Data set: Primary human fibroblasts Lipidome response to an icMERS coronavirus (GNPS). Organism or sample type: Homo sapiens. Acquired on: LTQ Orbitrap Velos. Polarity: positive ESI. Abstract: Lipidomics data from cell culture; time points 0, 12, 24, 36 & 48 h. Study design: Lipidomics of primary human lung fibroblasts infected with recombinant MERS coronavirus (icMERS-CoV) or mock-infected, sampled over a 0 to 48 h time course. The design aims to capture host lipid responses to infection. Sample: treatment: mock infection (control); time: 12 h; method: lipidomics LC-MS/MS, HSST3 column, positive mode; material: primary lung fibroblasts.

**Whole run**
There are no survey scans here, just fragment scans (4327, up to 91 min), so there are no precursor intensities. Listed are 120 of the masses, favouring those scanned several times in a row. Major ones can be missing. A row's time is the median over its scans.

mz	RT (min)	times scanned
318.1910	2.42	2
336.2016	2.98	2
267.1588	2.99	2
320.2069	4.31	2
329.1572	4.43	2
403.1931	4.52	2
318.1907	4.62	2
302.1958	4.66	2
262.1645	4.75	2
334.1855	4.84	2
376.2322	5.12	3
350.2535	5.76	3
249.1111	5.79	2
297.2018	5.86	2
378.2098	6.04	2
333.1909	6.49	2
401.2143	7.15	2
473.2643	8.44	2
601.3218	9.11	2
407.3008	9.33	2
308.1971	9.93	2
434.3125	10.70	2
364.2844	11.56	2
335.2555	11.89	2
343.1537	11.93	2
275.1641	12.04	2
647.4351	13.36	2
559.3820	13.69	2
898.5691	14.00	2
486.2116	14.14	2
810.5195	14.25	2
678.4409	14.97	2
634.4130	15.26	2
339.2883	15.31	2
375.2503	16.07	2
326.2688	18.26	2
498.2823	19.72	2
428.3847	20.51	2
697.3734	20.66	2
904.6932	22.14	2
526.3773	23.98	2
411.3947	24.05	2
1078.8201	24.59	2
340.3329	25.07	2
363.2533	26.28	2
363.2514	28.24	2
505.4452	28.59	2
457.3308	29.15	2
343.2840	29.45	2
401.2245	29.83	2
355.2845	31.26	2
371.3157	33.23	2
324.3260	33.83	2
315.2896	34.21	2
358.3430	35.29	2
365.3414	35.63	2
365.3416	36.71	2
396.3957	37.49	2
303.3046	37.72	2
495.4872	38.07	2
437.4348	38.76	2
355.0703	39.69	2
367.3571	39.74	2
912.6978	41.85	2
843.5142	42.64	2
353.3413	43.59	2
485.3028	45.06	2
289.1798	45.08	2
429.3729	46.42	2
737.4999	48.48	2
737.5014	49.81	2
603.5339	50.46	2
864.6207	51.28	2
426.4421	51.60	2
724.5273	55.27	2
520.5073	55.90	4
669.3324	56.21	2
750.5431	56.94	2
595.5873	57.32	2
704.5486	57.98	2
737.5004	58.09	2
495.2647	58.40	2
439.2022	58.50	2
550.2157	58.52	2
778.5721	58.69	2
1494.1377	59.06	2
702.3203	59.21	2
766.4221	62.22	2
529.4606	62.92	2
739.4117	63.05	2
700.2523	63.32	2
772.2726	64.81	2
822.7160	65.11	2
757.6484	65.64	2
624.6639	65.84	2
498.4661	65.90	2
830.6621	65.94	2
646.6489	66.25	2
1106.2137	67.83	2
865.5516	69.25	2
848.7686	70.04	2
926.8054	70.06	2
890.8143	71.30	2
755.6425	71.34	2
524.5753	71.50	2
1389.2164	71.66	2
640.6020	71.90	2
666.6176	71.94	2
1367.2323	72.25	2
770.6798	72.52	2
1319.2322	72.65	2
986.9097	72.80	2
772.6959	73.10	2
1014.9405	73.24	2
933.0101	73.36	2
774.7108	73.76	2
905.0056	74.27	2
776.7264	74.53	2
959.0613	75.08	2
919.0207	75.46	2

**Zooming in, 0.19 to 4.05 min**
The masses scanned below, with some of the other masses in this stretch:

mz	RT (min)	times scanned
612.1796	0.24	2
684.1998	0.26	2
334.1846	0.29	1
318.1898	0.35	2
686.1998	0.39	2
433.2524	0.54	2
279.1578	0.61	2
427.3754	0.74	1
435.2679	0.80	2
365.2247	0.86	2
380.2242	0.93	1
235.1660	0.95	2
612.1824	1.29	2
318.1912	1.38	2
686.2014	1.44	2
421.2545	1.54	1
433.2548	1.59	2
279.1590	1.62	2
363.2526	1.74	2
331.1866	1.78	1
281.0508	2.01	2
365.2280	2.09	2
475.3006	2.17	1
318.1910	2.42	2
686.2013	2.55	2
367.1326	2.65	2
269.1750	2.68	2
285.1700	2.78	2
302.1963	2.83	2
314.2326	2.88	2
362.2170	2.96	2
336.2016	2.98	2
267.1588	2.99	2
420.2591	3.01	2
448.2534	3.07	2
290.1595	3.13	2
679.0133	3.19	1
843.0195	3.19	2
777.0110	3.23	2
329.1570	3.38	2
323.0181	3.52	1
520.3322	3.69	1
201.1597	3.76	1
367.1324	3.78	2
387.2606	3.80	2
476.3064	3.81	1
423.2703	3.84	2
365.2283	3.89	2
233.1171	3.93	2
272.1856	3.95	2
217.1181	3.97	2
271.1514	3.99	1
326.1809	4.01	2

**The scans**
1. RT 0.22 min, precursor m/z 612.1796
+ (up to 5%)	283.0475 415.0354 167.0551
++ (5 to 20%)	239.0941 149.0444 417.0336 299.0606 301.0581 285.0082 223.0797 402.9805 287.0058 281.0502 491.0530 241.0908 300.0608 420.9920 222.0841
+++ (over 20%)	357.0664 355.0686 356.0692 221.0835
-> Likely siloxane background ion. This scan alone may not settle the call.

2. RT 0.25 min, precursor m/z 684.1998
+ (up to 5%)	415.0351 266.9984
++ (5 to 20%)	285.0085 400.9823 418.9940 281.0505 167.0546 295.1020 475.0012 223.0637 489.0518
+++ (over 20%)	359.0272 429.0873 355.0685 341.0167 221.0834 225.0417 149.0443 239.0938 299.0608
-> Likely siloxane background ion.

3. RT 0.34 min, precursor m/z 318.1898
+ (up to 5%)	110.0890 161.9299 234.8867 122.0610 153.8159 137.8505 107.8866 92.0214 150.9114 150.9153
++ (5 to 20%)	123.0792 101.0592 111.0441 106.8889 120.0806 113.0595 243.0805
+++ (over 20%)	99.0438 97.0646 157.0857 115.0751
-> Best ion formula, uncertain: C15H28NO6+.
Peak assignments:
  157.0857: C8H13O3+
  123.0792: C8H11O+
  115.0751: C6H11O2+
  113.0595: C6H9O2+
  111.0441: C6H7O2+
  101.0592: C5H9O2+
  99.0438: C5H7O2+
  97.0646: C6H9O+

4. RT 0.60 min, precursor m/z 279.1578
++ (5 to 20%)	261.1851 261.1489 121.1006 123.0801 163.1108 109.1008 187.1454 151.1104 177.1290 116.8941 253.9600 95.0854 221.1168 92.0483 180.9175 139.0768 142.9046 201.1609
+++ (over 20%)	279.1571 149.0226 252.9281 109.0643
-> Ion C16H23O4+, likely [M+H]+ of C16H22O4; structure open.
Peak assignments:
  279.1571: precursor
  261.1489: C16H21O3+
  221.1168: C13H17O3+
  163.1108: C11H15O+
  151.1104: C10H15O+
  149.0226: C8H5O3+
  123.0801: C8H11O+
  121.1006: C9H13+
  109.1008: C8H13+
  109.0643: C7H9O+
  95.0854: C7H11+

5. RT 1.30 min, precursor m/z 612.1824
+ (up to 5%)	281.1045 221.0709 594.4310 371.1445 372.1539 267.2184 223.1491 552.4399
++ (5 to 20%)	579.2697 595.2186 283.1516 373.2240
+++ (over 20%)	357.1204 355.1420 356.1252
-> Likely siloxane background ion. This scan alone may not settle the call.

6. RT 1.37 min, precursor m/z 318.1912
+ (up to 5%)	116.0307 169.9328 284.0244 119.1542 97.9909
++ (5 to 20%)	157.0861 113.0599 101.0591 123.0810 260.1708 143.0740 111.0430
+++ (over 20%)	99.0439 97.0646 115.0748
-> Ion C15H28NO6+, likely [M+NH4]+ of C15H24O6; structure open.
Peak assignments:
  157.0861: C8H13O3+
  123.0810: C8H11O+
  115.0748: C6H11O2+
  113.0599: C6H9O2+
  111.0430: C6H7O2+
  101.0591: C5H9O2+
  99.0439: C5H7O2+
  97.0646: C6H9O+

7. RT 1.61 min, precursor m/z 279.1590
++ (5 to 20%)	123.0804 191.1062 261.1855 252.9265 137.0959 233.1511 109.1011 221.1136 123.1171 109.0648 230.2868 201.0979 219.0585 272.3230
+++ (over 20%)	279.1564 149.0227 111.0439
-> Ion C16H23O4+, likely [M+H]+ of C16H22O4; structure open. Likely class: Benzene and substituted derivatives.
Peak assignments:
  279.1564: precursor
  191.1062: C12H15O2+
  149.0227: C8H5O3+
  137.0959: C9H13O+
  123.1171: C9H15+
  123.0804: C8H11O+
  111.0439: C6H7O2+
  109.1011: C8H13+
  109.0648: C7H9O+

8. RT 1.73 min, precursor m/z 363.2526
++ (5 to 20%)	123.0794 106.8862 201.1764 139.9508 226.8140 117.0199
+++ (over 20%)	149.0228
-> [M+H]+ of C22H34O4; a weak lead is Diheptyl phthalate, CCCCCCCOC(=O)c1ccccc1C(=O)OCCCCCCC or something close to it. Likely class: Benzene and substituted derivatives.
Peak assignments:
  149.0228: C8H5O3+
  123.0794: C8H11O+
Ranked candidates for C22H34O4 [M+H]+:
  Diheptyl phthalate, CCCCCCCOC(=O)c1ccccc1C(=O)OCCCCCCC: 0.32
  Diisoheptyl phthalate, CC(C)CCCCOC(=O)c1ccccc1C(=O)OCCCCC(C)C: 0.05
  not listed: 0.63

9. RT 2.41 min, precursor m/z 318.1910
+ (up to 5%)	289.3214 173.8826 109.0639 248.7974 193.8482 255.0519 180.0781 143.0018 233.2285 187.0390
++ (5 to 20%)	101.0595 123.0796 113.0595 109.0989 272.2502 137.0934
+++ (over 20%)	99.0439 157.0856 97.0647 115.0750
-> Ion C15H28NO6+, likely [M+NH4]+ of C15H24O6; structure open.
Peak assignments:
  157.0856: C8H13O3+
  123.0796: C8H11O+
  115.0750: C6H11O2+
  113.0595: C6H9O2+
  109.0639: C7H9O+
  101.0595: C5H9O2+
  99.0439: C5H7O2+
  97.0647: C6H9O+

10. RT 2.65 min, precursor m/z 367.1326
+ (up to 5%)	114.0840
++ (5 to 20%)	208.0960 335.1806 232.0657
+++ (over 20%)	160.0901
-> The ion is C17H23N2O5S+. This scan alone may not settle the call.

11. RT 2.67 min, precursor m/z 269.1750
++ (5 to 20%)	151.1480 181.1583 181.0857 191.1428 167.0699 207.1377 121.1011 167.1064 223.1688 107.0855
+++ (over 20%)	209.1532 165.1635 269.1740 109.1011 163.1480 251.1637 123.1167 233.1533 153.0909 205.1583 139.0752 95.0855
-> The ion is C15H25O4+.
Peak assignments:
  269.1740: precursor
  251.1637: C15H23O3+
  233.1533: C15H21O2+
  223.1688: C14H23O2+
  209.1532: C13H21O2+
  207.1377: C13H19O2+
  205.1583: C14H21O+
  191.1428: C13H19O+
  181.1583: C12H21O+
  181.0857: C10H13O3+
  167.1064: C10H15O2+
  167.0699: C9H11O3+
  165.1635: C12H21+
  163.1480: C12H19+
  153.0909: C9H13O2+
  151.1480: C11H19+
  139.0752: C8H11O2+
  123.1167: C9H15+
  121.1011: C9H13+
  109.1011: C8H13+
  107.0855: C8H11+
  95.0855: C7H11+

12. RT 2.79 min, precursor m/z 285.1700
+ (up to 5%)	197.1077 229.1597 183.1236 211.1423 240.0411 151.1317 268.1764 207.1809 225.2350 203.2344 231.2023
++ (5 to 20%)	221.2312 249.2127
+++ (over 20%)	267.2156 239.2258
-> The ion is C15H25O5+. This scan alone may not settle the call. Much of the strong signal is not assigned to this ion.

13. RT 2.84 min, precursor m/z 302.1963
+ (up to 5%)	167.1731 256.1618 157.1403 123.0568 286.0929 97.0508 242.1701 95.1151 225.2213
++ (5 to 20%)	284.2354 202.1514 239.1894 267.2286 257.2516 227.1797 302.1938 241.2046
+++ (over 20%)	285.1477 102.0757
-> The ion is C15H28NO5+. This scan alone may not settle the call. Much of the strong signal is not assigned to this ion.

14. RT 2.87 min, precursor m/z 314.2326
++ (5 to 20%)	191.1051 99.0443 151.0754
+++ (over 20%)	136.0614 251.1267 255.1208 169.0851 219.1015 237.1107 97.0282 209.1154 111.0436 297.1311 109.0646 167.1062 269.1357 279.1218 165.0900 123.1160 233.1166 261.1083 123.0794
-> Best ion formula, uncertain: C17H32NO4+. This scan alone may not settle the call.

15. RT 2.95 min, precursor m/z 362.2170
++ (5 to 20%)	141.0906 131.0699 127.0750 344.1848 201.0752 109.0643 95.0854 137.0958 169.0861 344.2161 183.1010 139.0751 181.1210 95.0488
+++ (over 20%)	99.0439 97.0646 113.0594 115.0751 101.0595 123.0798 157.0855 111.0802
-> Ion C17H32NO7+, likely [M+NH4]+ of C17H28O7; structure open.
Peak assignments:
  201.0752: C9H13O5+
  183.1010: C10H15O3+
  181.1210: C11H17O2+
  169.0861: C9H13O3+
  157.0855: C8H13O3+
  141.0906: C8H13O2+
  139.0751: C8H11O2+
  137.0958: C9H13O+
  131.0699: C6H11O3+
  127.0750: C7H11O2+
  123.0798: C8H11O+
  115.0751: C6H11O2+
  113.0594: C6H9O2+
  111.0802: C7H11O+
  109.0643: C7H9O+
  101.0595: C5H9O2+
  99.0439: C5H7O2+
  97.0646: C6H9O+
  95.0854: C7H11+
  95.0488: C6H7O+

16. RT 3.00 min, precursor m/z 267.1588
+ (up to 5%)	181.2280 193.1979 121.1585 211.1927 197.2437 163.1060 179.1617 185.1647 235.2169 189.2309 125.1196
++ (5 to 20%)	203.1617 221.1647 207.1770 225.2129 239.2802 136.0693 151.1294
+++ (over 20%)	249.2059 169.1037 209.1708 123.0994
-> The ion is C15H23O4+. This scan alone may not settle the call. Much of the strong signal is not assigned to this ion.

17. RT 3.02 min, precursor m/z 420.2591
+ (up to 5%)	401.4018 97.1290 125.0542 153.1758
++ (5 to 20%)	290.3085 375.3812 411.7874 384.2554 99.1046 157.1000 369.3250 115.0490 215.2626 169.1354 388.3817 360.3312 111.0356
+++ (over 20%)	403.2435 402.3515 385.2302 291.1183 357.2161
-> Best ion formula, uncertain: C20H38NO8+. This scan alone may not settle the call. Much of the strong signal is not assigned to this ion.

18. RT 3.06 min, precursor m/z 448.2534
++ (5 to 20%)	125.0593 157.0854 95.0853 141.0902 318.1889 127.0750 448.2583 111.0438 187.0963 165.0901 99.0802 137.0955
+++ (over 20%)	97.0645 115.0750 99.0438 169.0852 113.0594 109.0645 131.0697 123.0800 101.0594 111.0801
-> Best ion formula, uncertain: C21H38NO9+.
Peak assignments:
  448.2583: precursor
  318.1889: C15H28NO6+
  187.0963: C9H15O4+
  169.0852: C9H13O3+
  165.0901: C10H13O2+
  157.0854: C8H13O3+
  141.0902: C8H13O2+
  137.0955: C9H13O+
  131.0697: C6H11O3+
  127.0750: C7H11O2+
  125.0593: C7H9O2+
  123.0800: C8H11O+
  115.0750: C6H11O2+
  113.0594: C6H9O2+
  111.0801: C7H11O+
  111.0438: C6H7O2+
  109.0645: C7H9O+
  101.0594: C5H9O2+
  99.0802: C6H11O+
  99.0438: C5H7O2+
  97.0645: C6H9O+
  95.0853: C7H11+

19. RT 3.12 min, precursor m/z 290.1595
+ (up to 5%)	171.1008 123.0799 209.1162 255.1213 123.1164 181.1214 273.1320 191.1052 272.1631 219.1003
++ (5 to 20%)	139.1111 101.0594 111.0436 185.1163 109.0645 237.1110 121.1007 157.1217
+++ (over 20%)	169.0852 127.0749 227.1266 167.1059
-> The ion is C13H24NO6+.
Peak assignments:
  237.1110: C13H17O4+
  227.1266: C12H19O4+
  209.1162: C12H17O3+
  185.1163: C10H17O3+
  171.1008: C9H15O3+
  169.0852: C9H13O3+
  167.1059: C10H15O2+
  157.1217: C9H17O2+
  139.1111: C9H15O+
  127.0749: C7H11O2+
  123.0799: C8H11O+
  121.1007: C9H13+
  111.0436: C6H7O2+
  109.0645: C7H9O+
  101.0594: C5H9O2+

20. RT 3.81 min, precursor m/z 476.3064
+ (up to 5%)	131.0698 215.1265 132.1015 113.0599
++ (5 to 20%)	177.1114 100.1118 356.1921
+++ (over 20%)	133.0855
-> [M+NH4]+ of C20H42O11, probably decaethylene glycol, OCCOCCOCCOCCOCCOCCOCCOCCOCCOCCO.
Peak assignments:
  177.1114: C8H17O4+
  133.0855: C6H13O3+
  131.0698: C6H11O3+
Ranked candidates for C20H42O11 [M+NH4]+:
  decaethylene glycol, OCCOCCOCCOCCOCCOCCOCCOCCOCCOCCO: 0.74
  not listed: 0.26

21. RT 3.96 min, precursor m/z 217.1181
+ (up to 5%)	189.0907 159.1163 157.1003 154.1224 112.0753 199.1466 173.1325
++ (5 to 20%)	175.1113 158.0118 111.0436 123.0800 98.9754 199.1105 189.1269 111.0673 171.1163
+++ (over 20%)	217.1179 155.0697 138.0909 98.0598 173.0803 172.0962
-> Best ion formula, uncertain: C9H17N2O4+.
Peak assignments:
  217.1179: precursor
  173.0803: C8H13O4+
  172.0962: C8H14NO3+
  155.0697: C8H11O3+
  138.0909: C8H12NO+
  123.0800: C8H11O+
  112.0753: C6H10NO+
  111.0436: C6H7O2+
  98.0598: C5H8NO+

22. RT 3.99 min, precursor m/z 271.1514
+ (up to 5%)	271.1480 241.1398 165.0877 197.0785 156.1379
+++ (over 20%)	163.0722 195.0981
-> Formula: undetermined. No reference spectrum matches.

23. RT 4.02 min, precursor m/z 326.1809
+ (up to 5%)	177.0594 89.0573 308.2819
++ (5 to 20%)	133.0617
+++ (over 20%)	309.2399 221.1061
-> The ion is C13H28NO8+. This scan alone may not settle the call. Much of the strong signal is not assigned to this ion.

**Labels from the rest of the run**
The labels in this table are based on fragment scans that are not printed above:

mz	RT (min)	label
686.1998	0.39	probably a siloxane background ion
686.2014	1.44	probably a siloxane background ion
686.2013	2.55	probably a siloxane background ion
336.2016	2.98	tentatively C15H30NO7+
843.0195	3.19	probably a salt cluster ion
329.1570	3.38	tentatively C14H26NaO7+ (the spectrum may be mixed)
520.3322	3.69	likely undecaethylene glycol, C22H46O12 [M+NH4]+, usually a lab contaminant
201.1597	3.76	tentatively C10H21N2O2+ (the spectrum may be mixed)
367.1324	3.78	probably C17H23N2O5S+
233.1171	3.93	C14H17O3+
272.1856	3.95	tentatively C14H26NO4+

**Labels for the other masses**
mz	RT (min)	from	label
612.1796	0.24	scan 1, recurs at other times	probably a siloxane background ion (perhaps background, or a peak's tail)
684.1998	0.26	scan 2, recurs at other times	probably a siloxane background ion (perhaps background, or a peak's tail)
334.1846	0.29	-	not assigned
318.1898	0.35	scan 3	tentatively C15H28NO6+
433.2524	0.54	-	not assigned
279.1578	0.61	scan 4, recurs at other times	probably C16H22O4 [M+H]+ (perhaps background, or a peak's tail)
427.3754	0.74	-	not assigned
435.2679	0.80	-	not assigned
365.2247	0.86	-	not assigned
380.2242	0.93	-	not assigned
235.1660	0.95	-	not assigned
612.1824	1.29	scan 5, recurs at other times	probably a siloxane background ion (perhaps background, or a peak's tail)
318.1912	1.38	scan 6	probably C15H24O6 [M+NH4]+
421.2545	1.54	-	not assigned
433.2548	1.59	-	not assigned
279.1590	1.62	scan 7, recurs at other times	probably C16H22O4 [M+H]+ (perhaps background, or a peak's tail)
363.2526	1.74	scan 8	tentatively Diheptyl phthalate or an isomer, C22H34O4 [M+H]+, usually a lab contaminant
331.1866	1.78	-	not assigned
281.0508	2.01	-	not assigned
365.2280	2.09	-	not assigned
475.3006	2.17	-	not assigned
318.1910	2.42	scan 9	probably C15H24O6 [M+NH4]+
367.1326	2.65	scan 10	probably C17H23N2O5S+
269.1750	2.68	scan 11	C15H25O4+
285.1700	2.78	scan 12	probably C15H25O5+ (the spectrum may be mixed)
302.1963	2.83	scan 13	probably C15H28NO5+ (the spectrum may be mixed)
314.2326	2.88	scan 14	tentatively C17H32NO4+
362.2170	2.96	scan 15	probably C17H28O7 [M+NH4]+
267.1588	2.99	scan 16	probably C15H23O4+ (the spectrum may be mixed)
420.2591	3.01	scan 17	tentatively C20H38NO8+ (the spectrum may be mixed)
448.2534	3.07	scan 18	tentatively C21H38NO9+
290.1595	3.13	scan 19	C13H24NO6+
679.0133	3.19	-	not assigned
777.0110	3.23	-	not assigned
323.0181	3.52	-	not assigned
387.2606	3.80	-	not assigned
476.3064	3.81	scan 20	likely decaethylene glycol, C20H42O11 [M+NH4]+, usually a lab contaminant
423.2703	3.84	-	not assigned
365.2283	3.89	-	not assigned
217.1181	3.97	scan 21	tentatively C9H17N2O4+
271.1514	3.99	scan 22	not assigned
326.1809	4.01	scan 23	probably C13H28NO8+ (the spectrum may be mixed)